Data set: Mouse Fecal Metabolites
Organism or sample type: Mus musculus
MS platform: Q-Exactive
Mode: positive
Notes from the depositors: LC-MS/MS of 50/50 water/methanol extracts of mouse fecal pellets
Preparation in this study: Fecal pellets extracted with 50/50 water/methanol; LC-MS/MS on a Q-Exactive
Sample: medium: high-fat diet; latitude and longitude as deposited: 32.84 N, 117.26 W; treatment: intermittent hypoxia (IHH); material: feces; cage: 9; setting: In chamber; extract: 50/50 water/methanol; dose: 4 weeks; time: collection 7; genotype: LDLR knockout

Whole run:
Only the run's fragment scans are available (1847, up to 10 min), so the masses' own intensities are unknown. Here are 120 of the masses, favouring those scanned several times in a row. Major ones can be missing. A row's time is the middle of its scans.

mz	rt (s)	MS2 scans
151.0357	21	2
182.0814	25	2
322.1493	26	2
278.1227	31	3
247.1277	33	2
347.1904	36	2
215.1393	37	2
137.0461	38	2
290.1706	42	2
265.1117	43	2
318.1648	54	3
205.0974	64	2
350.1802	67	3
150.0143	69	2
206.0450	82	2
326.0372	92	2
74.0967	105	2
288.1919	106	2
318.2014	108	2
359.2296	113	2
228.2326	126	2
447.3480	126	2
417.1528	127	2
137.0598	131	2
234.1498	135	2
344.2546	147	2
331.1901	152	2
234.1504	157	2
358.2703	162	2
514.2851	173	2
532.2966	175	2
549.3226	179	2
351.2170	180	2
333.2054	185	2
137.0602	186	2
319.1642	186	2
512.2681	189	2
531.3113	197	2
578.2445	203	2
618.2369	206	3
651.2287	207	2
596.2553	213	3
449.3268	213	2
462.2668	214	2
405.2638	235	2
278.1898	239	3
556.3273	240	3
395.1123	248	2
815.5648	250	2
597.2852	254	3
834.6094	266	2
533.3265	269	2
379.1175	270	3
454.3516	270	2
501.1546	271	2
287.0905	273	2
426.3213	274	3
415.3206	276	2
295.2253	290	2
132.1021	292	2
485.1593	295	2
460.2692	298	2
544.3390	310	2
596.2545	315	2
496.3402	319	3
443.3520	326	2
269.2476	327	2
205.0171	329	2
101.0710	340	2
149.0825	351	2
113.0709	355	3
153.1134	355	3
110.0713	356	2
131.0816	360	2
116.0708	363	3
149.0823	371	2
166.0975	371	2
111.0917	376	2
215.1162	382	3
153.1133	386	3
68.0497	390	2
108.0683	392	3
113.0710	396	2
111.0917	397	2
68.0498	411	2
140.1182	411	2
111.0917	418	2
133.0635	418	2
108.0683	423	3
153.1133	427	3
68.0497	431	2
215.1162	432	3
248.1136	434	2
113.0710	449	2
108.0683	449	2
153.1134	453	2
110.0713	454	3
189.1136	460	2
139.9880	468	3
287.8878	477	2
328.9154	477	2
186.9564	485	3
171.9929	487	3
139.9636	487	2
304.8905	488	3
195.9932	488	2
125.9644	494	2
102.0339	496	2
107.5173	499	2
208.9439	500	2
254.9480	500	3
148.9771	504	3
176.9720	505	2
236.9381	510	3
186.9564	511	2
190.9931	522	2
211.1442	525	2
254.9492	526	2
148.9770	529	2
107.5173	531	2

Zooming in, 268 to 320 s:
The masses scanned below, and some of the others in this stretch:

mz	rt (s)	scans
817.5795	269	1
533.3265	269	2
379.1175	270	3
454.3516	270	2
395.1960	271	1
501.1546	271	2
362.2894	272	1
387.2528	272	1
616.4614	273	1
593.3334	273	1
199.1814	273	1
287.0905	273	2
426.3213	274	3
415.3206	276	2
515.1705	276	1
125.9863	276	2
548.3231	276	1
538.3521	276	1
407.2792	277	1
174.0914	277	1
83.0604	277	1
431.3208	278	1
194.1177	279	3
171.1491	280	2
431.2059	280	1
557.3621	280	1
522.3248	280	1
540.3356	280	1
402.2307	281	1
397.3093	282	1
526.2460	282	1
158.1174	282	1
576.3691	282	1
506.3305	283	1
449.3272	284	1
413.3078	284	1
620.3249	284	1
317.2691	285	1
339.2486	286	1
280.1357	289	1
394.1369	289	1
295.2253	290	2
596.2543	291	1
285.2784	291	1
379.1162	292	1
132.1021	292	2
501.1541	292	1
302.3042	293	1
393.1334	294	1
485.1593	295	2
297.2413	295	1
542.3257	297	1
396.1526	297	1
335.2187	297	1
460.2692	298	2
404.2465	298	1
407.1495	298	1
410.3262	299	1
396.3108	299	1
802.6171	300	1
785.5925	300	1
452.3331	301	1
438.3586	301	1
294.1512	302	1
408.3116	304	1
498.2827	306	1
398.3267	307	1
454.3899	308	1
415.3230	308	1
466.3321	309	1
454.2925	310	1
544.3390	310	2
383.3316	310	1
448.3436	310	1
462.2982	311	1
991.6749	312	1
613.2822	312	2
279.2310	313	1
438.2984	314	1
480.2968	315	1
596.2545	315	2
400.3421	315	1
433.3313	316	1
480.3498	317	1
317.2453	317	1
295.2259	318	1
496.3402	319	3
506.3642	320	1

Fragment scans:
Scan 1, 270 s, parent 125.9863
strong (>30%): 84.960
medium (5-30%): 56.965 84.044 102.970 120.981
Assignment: Probably not a sample metabolite as such: calcium adduct ion, CaC3H4NO2+. Estimated probability 0.65.

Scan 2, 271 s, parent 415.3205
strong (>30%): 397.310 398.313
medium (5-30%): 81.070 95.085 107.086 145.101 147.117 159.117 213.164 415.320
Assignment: [M+H-2H2O]+ of C27H46O5; probably trihydroxycholestanoic acid, CC(CCCC(C)C1CCC2C3C(O)CC4CC(O)CCC4(C)C3CC(O)C12C)C(=O)O or a near isomer. Estimated probability 0.83. Class: Steroids and steroid derivatives.
Chance of each structure for C27H46O5 [M+H-2H2O]+:
  trihydroxycholestanoic acid, CC(CCCC(C)C1CCC2C3C(O)CC4CC(O)CCC4(C)C3CC(O)C12C)C(=O)O: 0.21
  CC(CCCC(C)C1CC(O)C2C3C(O)CC4CC(O)CCC4(C)C3CCC12C)C(=O)O: 0.06
  CCC1C(O)C2C(CC(O)C3(C)C(C(C)CC(C)C(=O)O)CCC23)C2(C)CCC(O)CC12: 0.04
  none of these: 0.69
Fragment ions:
  81.070: C6H9+
  95.085: C7H11+
  107.086: C8H11+
  145.101: C11H13+
  147.117: C11H15+
  159.117: C12H15+
  213.164: C16H21+
  397.310: C27H41O2+ loss of H2O
  415.320: C27H43O3+ precursor

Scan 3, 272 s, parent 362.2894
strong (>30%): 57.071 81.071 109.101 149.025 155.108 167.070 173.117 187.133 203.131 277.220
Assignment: Probably FA 19:1;O3, C19H36O5, as [M+NH4]+. Estimated probability 0.76.
Fragment ions:
  57.071: C4H9+
  81.071: C6H9+
  109.101: C8H13+
  167.070: C9H11O3+
  173.117: C9H17O3+
  187.133: C10H19O3+

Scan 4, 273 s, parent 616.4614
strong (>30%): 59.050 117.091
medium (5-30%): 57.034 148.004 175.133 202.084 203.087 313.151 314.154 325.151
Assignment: [M+NH4]+ of C30H62O11; best candidate, uncertain: PPG (10), CC(O)COC(C)COC(C)COC(C)COC(C)COC(C)COC(C)COC(C)COC(C)COC(C)CO. Estimated probability 0.64. Class: Organooxygen compounds.
Chance of each structure for C30H62O11 [M+NH4]+:
  PPG (10), CC(O)COC(C)COC(C)COC(C)COC(C)COC(C)COC(C)COC(C)COC(C)COC(C)CO: 0.64
  CC(O)COC(C)COC(C)COC(C)COC(C)COCC(C)OCC(C)OCC(C)OCC(C)OCC(C)O: 0.09
  none of these: 0.27
Fragment ions:
  57.034: C3H5O+
  59.050: C3H7O+
  117.091: C6H13O2+
  175.133: C9H19O3+
  313.151: C12H25O9+
  325.151: C13H25O9+

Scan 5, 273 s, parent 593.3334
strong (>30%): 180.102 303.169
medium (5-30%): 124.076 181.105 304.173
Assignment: [M+H]+ of C33H44N4O6; best candidate, uncertain: Urobilinogen, CCC1=C(C)C(Cc2[nH]c(Cc3[nH]c(CC4NC(=O)C(C)=C4CC)c(C)c3CCC(=O)O)c(CCC(=O)O)c2C)NC1=O. Estimated probability 0.65. Class: Tetrapyrroles and derivatives.
Chance of each structure for C33H44N4O6 [M+H]+:
  Urobilinogen, CCC1=C(C)C(Cc2[nH]c(Cc3[nH]c(CC4NC(=O)C(C)=C4CC)c(C)c3CCC(=O)O)c(CCC(=O)O)c2C)NC1=O: 0.65
  CCC1=C(C)C(Cc2[nH]c(Cc3[nH]c(CC4NC(=O)C(CC)=C4C)c(C)c3CCC(=O)O)c(CCC(=O)O)c2C)NC1=O: 0.06
  none of these: 0.29
Fragment ions:
  124.076: C7H10NO+
  180.102: C10H14NO2+
  303.169: C17H23N2O3+

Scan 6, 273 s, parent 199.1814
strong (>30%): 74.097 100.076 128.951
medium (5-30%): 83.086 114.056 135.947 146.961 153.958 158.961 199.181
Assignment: Ion C11H23N2O+, likely [M+H]+ of C11H22N2O; structure open. Estimated probability 0.90. Class: Organic carbonic acids and derivatives.
Chance of each structure for C11H22N2O [M+H]+:
  3-cyclohexyl-1,1-diethylurea, CCN(CC)C(=O)NC1CCCCC1: 0.16
  3-(cyclopentylmethyl)-1,1-diethylurea, CCN(CC)C(=O)NCC1CCCC1: 0.03
  none of these: 0.81
Fragment ions:
  74.097: C4H12N+
  83.086: C6H11+
  100.076: C5H10NO+ loss of C6H13N
  199.181: C11H23N2O+ precursor

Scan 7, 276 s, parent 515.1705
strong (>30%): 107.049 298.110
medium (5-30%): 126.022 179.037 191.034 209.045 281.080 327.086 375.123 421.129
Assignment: Ion C30H27O8+, likely [M+H]+ of C30H26O8; structure open. This scan alone may not settle the call. Estimated probability 0.84.
Fragment ions:
  107.049: C7H7O+
  191.034: C10H7O4+
  209.045: C10H9O5+
  281.080: C17H13O4+
  327.086: C18H15O6+
  375.123: C23H19O5+
  421.129: C24H21O7+ loss of C6H6O

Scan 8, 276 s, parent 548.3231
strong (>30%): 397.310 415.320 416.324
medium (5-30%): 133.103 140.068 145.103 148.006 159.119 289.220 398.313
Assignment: Tentative composition C27H50NO8S+. This scan alone may not settle the call.

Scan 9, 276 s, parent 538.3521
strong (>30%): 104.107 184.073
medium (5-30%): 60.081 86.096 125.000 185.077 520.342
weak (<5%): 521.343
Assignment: Probably LPC 18:1;O, C26H52NO8P, as [M+H]+. Estimated probability 0.90.
Fragment ions:
  60.081: C3H10N+
  86.096: C5H12N+
  104.107: C5H14NO+
  125.000: C2H6O4P+
  184.073: C5H15NO4P+
  520.342: C26H51NO7P+ loss of H2O

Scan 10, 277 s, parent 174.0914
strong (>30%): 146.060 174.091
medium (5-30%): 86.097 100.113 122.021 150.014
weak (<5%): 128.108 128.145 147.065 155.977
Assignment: Tentative composition C11H12NO+. Estimated probability 0.84.
Fragment ions:
  146.060: C9H8NO+ loss of C2H4
  174.091: C11H12NO+ precursor

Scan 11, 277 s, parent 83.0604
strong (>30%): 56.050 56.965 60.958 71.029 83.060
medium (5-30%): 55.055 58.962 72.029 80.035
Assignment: Composition C4H7N2+; not identified further. This scan alone may not settle the call. Some main peaks are unassigned, so the spectrum may be mixed.

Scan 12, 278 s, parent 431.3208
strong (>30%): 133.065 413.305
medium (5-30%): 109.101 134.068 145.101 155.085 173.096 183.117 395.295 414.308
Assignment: By mass alone: 155.085 C12H11+, 145.101 C11H13+, 109.101 C8H13+.

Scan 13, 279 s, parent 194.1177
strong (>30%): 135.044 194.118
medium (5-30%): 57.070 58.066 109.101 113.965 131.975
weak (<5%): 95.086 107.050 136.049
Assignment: Ion C11H16NO2+, likely [M]+ of C11H16NO2; structure open. Estimated probability 0.78.
Chance of each structure for C11H16NO2 [M]+:
  (4-carboxyphenyl)methyl-trimethylazanium, C[N+](C)(C)Cc1ccc(C(=O)O)cc1: 0.46
  none of these: 0.54
Fragment ions:
  57.070: C4H9+
  58.066: C3H8N+
  95.086: C7H11+ loss of C4H5NO2
  107.050: C7H7O+ loss of C4H9NO
  109.101: C8H13+ loss of C3H3NO2
  135.044: C8H7O2+ loss of C3H9N
  194.118: C11H16NO2+ precursor

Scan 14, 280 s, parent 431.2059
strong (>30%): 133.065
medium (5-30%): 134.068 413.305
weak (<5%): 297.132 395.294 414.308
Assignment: Tentative composition C24H31O7+. This scan alone may not settle the call. Estimated probability 0.78.
Fragment ions:
  133.065: C9H9O+
  297.132: C15H21O6+

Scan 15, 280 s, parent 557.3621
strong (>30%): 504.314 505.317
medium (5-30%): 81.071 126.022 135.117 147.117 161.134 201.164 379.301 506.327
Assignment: Ion C29H53N2O6S+, likely [M+NH4]+ of C29H49NO6S; structure open. Estimated probability 0.80. Class: Steroids and steroid derivatives.
Fragment ions:
  81.071: C6H9+
  126.022: C2H8NO3S+
  135.117: C10H15+
  147.117: C11H15+
  201.164: C15H21+
  504.314: C29H46NO4S+ loss of 2 H2O + NH3

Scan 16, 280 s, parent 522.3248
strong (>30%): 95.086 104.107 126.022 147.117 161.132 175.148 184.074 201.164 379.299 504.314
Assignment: Appears at about the same time as scan 15, and together they fit one molecule, C29H49NO6S, as [M+NH4]+ there and [M+H-H2O]+ here. Without that clue: Tentative formulas, best first: C29H48NO5S+, score 0.65; C32H44NO5+, score 0.34. If C29H48NO5S+: assigned ions: 504.314 C29H46NO4S+, 379.299 C27H39O+, 201.164 C15H21+, 175.148 C13H19+, 161.132 C12H17+, 147.117 C11H15+, 126.022 C2H8NO3S+, 104.107 C5H14NO+, 95.086 C7H11+. Precursor loses H2O to 504.314.

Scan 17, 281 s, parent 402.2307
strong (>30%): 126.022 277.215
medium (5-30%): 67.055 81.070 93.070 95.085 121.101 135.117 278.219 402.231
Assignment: A weak lead: FA 18:3;O amide of taurine, C20H35NO5S, [M+H]+. Estimated probability 0.62.
Fragment ions:
  67.055: C5H7+
  81.070: C6H9+
  93.070: C7H9+
  95.085: C7H11+
  121.101: C9H13+
  126.022: C2H8NO3S+
  135.117: C10H15+
  277.215: C18H29O2+
  402.231: C20H36NO5S+ precursor

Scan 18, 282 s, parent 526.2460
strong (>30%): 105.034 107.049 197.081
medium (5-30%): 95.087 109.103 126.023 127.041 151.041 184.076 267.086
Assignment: Tentative formulas, best first: C26H40NO8S+, score 0.45. By mass alone: 95.087 C7H11+.

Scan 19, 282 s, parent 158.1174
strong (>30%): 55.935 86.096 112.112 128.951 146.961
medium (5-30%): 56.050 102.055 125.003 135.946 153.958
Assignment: Ion C8H16NO2+, likely [M+H]+ of C8H15NO2; structure open. Some main peaks are unassigned, so the spectrum may be mixed.

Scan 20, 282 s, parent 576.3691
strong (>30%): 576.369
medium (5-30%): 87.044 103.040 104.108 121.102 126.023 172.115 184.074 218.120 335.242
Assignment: By mass alone: 121.102 C9H13+, 104.108 C5H14NO+, 103.040 C4H7O3+, 87.044 C4H7O2+. Commonly read as 104.108 (choline), though other structures fit.

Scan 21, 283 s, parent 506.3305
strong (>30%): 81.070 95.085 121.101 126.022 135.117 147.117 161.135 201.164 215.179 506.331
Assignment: Tentatively 3alpha,7alpha-dihydroxy-5beta-cholestan-26-oyl taurine, CC(CCCC(C)C1CCC2C3C(O)CC4CC(O)CCC4(C)C3CCC12C)C(=O)NCCS(=O)(=O)O or a related isomer (C29H51NO6S, [M+H-2H2O]+). Estimated probability 0.51.
Chance of each structure for C29H51NO6S [M+H-2H2O]+:
  3alpha,7alpha-dihydroxy-5beta-cholestan-26-oyl taurine, CC(CCCC(C)C1CCC2C3C(O)CC4CC(O)CCC4(C)C3CCC12C)C(=O)NCCS(=O)(=O)O: 0.39
  none of these: 0.61
Fragment ions:
  81.070: C6H9+
  95.085: C7H11+
  121.101: C9H13+
  126.022: C2H8NO3S+
  135.117: C10H15+
  147.117: C11H15+
  201.164: C15H21+
  215.179: C16H23+
  506.331: C29H48NO4S+ precursor

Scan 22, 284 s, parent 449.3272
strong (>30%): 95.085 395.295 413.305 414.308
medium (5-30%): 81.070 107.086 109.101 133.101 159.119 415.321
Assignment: Composition C27H45O5+; not identified further.

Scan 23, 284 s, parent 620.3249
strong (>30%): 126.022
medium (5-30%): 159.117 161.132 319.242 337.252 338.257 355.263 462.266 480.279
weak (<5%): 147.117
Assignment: Ion C33H50NO8S+, likely [M+H]+ of C33H49NO8S; structure open. Estimated probability 0.86.
Fragment ions:
  126.022: C2H8NO3S+
  147.117: C11H15+
  159.117: C12H15+
  161.132: C12H17+
  319.242: C24H31+
  337.252: C24H33O+
  355.263: C24H35O2+
  462.266: C26H40NO4S+
  480.279: C26H42NO5S+

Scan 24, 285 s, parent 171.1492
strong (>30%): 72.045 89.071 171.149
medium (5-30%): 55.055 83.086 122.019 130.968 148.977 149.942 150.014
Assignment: [M+H]+ of C9H18N2O; best candidate, uncertain: 3-Cyclohexyl-1,1-dimethylurea, CN(C)C(=O)NC1CCCCC1. Estimated probability 0.63. Class: Organic carbonic acids and derivatives.
Chance of each structure for C9H18N2O [M+H]+:
  3-Cyclohexyl-1,1-dimethylurea, CN(C)C(=O)NC1CCCCC1: 0.63
  none of these: 0.37
Fragment ions:
  55.055: C4H7+
  72.045: C3H6NO+ loss of C6H13N
  83.086: C6H11+ loss of C3H8N2O
  89.071: C3H9N2O+ loss of C6H10
  171.149: C9H19N2O+ precursor

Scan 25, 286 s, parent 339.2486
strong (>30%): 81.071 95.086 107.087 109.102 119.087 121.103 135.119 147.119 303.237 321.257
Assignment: By mass alone: 119.087 C9H11+, 109.102 C8H13+, 107.087 C8H11+, 95.086 C7H11+, 81.071 C6H9+.

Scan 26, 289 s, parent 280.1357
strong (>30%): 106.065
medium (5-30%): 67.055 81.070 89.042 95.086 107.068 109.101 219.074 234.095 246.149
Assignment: Tentative formulas, best first: C15H22NO2S+, score 0.34. Precursor loses H2S to 246.149. By mass alone: 109.101 C8H13+, 106.065 C7H8N+, 95.086 C7H11+, 81.070 C6H9+, 67.055 C5H7+.

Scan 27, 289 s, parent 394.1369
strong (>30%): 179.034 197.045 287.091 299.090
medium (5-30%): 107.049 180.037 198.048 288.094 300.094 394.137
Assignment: Tentatively methylphelligrin A, COc1cc2c(c(O)c1Cc1ccccc1O)C(=O)CC(c1ccc(O)cc1)O2 or a related isomer (C23H20O6, [M+H]+). Estimated probability 0.51. Class: Diarylheptanoids. What was isolated is the M+1 isotope of that ion.

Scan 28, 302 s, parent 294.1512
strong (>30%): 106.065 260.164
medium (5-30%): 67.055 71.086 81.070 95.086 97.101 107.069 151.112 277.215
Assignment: Tentative composition C16H24NO2S+. Estimated probability 0.80.
Fragment ions:
  67.055: C5H7+
  71.086: C5H11+
  81.070: C6H9+
  95.086: C7H11+
  97.101: C7H13+
  106.065: C7H8N+
  151.112: C10H15O+
  260.164: C16H22NO2+ loss of H2S

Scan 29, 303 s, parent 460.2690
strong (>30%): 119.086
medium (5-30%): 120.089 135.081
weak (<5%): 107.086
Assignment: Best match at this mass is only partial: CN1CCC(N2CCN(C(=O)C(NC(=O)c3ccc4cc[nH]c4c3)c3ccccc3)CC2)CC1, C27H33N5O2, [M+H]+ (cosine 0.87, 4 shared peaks). By mass alone: 119.086 C9H11+.

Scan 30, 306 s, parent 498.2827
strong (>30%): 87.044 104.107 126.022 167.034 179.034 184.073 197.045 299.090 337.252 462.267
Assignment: A weak lead: LPS 16:0, C22H44NO9P, [M+H]+. This scan alone may not settle the call. Estimated probability 0.60.
Fragment ions:
  87.044: C4H7O2+
  104.107: C5H14NO+
  167.034: C8H7O4+
  179.034: C9H7O4+
  184.073: C5H15NO4P+
  197.045: C9H9O5+
  299.090: C10H20O8P+
  337.252: C17H38O4P+

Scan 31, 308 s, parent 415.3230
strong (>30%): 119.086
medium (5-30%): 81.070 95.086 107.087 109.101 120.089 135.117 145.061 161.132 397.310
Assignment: Composition C27H43O3+; not identified further. This scan alone may not settle the call. Estimated probability 0.95.
Fragment ions:
  81.070: C6H9+
  95.086: C7H11+
  109.101: C8H13+
  119.086: C9H11+
  135.117: C10H15+
  161.132: C12H17+
  397.310: C27H41O2+ loss of H2O

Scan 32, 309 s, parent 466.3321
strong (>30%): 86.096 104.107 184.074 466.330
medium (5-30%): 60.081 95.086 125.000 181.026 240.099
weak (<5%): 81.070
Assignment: A weak lead: LPC O-15:1, C23H48NO6P, [M+H]+. This scan alone may not settle the call. Estimated probability 0.65.
Fragment ions:
  60.081: C3H10N+
  81.070: C6H9+
  86.096: C5H12N+
  95.086: C7H11+
  104.107: C5H14NO+
  125.000: C2H6O4P+
  181.026: C5H10O5P+
  184.074: C5H15NO4P+
  240.099: C8H19NO5P+
  466.330: C23H49NO6P+ precursor

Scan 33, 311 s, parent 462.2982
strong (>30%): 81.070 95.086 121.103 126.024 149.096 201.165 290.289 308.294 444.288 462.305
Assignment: Tentative composition C23H45NO6P+. Another ion of the same compound would help confirm this. Estimated probability 0.88.
Fragment ions:
  81.070: C6H9+
  95.086: C7H11+
  149.096: C10H13O+
  201.165: C15H21+
  308.294: C20H38NO+
  444.288: C23H43NO5P+ loss of H2O

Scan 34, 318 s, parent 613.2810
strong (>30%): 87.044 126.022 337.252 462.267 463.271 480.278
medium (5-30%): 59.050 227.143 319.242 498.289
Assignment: Tentative composition C26H49N2O10S2+. Estimated probability 0.69.
Chance of each structure for C26H45NO10S2 [M+NH4]+:
  3-Sulfocholyltaurine, CC(CCC(=O)NCCS(=O)(=O)O)C1CCC2C3C(O)CC4CC(OS(=O)(=O)O)CCC4(C)C3CC(O)C12C: 0.17
  CC(CCC(=O)NCCS(=O)(=O)O)C1CCC2C3C(OS(=O)(=O)O)C(O)C4CC(O)CCC4(C)C3CCC12C: 0.05
  CC(CCC(=O)NCCS(=O)(=O)O)C1CCC2C3C(OS(=O)(=O)O)CC4CC(O)CCC4(C)C3CC(O)C12C: 0.05
  none of these: 0.73
Fragment ions:
  59.050: C3H7O+
  87.044: C4H7O2+
  126.022: C2H8NO3S+
  227.143: C16H19O+
  462.267: C22H40NO9+
  480.278: C22H42NO10+
  498.289: C23H48NO6S2+

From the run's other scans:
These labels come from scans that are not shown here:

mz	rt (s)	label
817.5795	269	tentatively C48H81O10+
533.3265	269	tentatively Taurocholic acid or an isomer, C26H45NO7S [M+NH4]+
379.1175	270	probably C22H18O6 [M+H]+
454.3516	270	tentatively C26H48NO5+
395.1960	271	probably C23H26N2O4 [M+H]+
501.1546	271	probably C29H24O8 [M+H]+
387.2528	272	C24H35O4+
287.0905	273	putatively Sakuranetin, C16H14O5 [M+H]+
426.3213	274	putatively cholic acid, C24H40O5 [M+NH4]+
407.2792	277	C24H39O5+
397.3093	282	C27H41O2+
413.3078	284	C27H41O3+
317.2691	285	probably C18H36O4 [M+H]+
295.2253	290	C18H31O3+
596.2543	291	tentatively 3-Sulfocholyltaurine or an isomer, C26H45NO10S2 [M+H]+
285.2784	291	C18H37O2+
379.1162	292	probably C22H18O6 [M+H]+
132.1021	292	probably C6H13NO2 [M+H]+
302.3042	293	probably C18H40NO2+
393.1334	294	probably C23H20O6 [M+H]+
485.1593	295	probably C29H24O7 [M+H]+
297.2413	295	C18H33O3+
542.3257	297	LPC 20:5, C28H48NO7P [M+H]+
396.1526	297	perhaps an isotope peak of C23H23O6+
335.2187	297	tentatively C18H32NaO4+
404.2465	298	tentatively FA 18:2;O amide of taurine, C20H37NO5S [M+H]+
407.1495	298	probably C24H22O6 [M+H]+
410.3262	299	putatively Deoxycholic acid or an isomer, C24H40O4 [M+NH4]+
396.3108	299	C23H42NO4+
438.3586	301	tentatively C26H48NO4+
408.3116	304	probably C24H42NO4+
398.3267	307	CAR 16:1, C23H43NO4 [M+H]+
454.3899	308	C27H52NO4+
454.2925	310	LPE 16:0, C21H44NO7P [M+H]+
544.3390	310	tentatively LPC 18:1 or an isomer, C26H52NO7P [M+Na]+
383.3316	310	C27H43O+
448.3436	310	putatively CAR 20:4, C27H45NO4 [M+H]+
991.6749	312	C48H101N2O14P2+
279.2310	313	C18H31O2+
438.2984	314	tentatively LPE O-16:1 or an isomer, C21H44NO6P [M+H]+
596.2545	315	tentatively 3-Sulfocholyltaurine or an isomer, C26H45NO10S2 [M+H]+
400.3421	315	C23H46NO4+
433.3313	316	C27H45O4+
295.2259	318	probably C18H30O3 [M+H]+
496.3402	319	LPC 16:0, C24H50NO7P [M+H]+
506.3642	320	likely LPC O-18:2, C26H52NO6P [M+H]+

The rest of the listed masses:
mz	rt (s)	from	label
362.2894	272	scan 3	likely FA 19:1;O3, C19H36O5 [M+NH4]+
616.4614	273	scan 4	tentatively PPG (10), C30H62O11 [M+NH4]+, usually a lab contaminant
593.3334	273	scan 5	tentatively Urobilinogen, C33H44N4O6 [M+H]+
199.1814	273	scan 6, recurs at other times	probably C11H22N2O [M+H]+ (perhaps background, or a peak's tail)
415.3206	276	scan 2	likely trihydroxycholestanoic acid or an isomer, C27H46O5 [M+H-2H2O]+
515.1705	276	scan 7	probably C30H26O8 [M+H]+
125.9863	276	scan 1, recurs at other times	probably a calcium adduct ion (perhaps background, or a peak's tail)
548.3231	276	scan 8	tentatively C27H50NO8S+
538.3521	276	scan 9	likely LPC 18:1;O, C26H52NO8P [M+H]+
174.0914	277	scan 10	tentatively C11H12NO+
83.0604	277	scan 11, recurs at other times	probably C4H7N2+ (the spectrum may be mixed) (perhaps background, or a peak's tail)
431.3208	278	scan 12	unknown
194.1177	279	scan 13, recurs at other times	probably C11H16NO2 [M]+ (perhaps background, or a peak's tail)
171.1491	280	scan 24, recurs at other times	tentatively 3-Cyclohexyl-1,1-dimethylurea, C9H18N2O [M+H]+ (perhaps background, or a peak's tail)
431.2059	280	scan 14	tentatively C24H31O7+
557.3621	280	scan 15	probably C29H49NO6S [M+NH4]+
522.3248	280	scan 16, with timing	probably [M+H-H2O]+ of the molecule that gives 557.3621 (C29H49NO6S)
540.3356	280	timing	probably [M+H]+ of the molecule that gives 557.3621 (C29H49NO6S)
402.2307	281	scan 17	tentatively FA 18:3;O amide of taurine, C20H35NO5S [M+H]+
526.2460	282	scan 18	unknown
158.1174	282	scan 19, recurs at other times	probably C8H15NO2 [M+H]+ (the spectrum may be mixed) (perhaps background, or a peak's tail)
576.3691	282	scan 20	unknown
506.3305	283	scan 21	tentatively 3alpha,7alpha-dihydroxy-5beta-cholestan-26-oyl taurine or an isomer, C29H51NO6S [M+H-2H2O]+
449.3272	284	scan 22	probably C27H45O5+
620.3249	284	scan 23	probably C33H49NO8S [M+H]+
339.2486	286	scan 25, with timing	probably [M+Na]+ of the molecule that gives 317.2691 (C18H36O4)
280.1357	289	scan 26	unknown
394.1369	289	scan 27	perhaps an isotope peak of C23H21O6+
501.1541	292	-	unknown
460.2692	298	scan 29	unknown
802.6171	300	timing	probably [2M+NH4]+ of the molecule that gives 410.3262 (putatively Deoxycholic acid or an isomer)
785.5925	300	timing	probably [2M+H]+ of the molecule that gives 410.3262 (putatively Deoxycholic acid or an isomer)
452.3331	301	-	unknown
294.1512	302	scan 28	tentatively C16H24NO2S+
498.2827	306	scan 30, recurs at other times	tentatively LPS 16:0, C22H44NO9P [M+H]+ (perhaps background, or a peak's tail)
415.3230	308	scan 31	probably C27H43O3+
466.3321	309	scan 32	tentatively LPC O-15:1, C23H48NO6P [M+H]+
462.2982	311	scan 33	tentatively C23H45NO6P+
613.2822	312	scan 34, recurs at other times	tentatively C26H49N2O10S2+ (perhaps background, or a peak's tail)
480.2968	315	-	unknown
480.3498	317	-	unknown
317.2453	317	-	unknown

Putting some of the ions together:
- At 280 s, 3 masses probably come from one molecule, C29H49NO6S: 557.3621 [M+NH4]+, 540.3356 [M+H]+ and 522.3248 [M+H-H2O]+.
- At 285 s, 2 masses probably come from one molecule, C18H36O4: 317.2691 [M+H]+ and 339.2486 [M+Na]+.
- At 299 s, 3 masses probably come from one molecule, putatively Deoxycholic acid or an isomer (C24H40O4): 410.3262 [M+NH4]+, 785.5925 [2M+H]+ and 802.6171 [2M+NH4]+.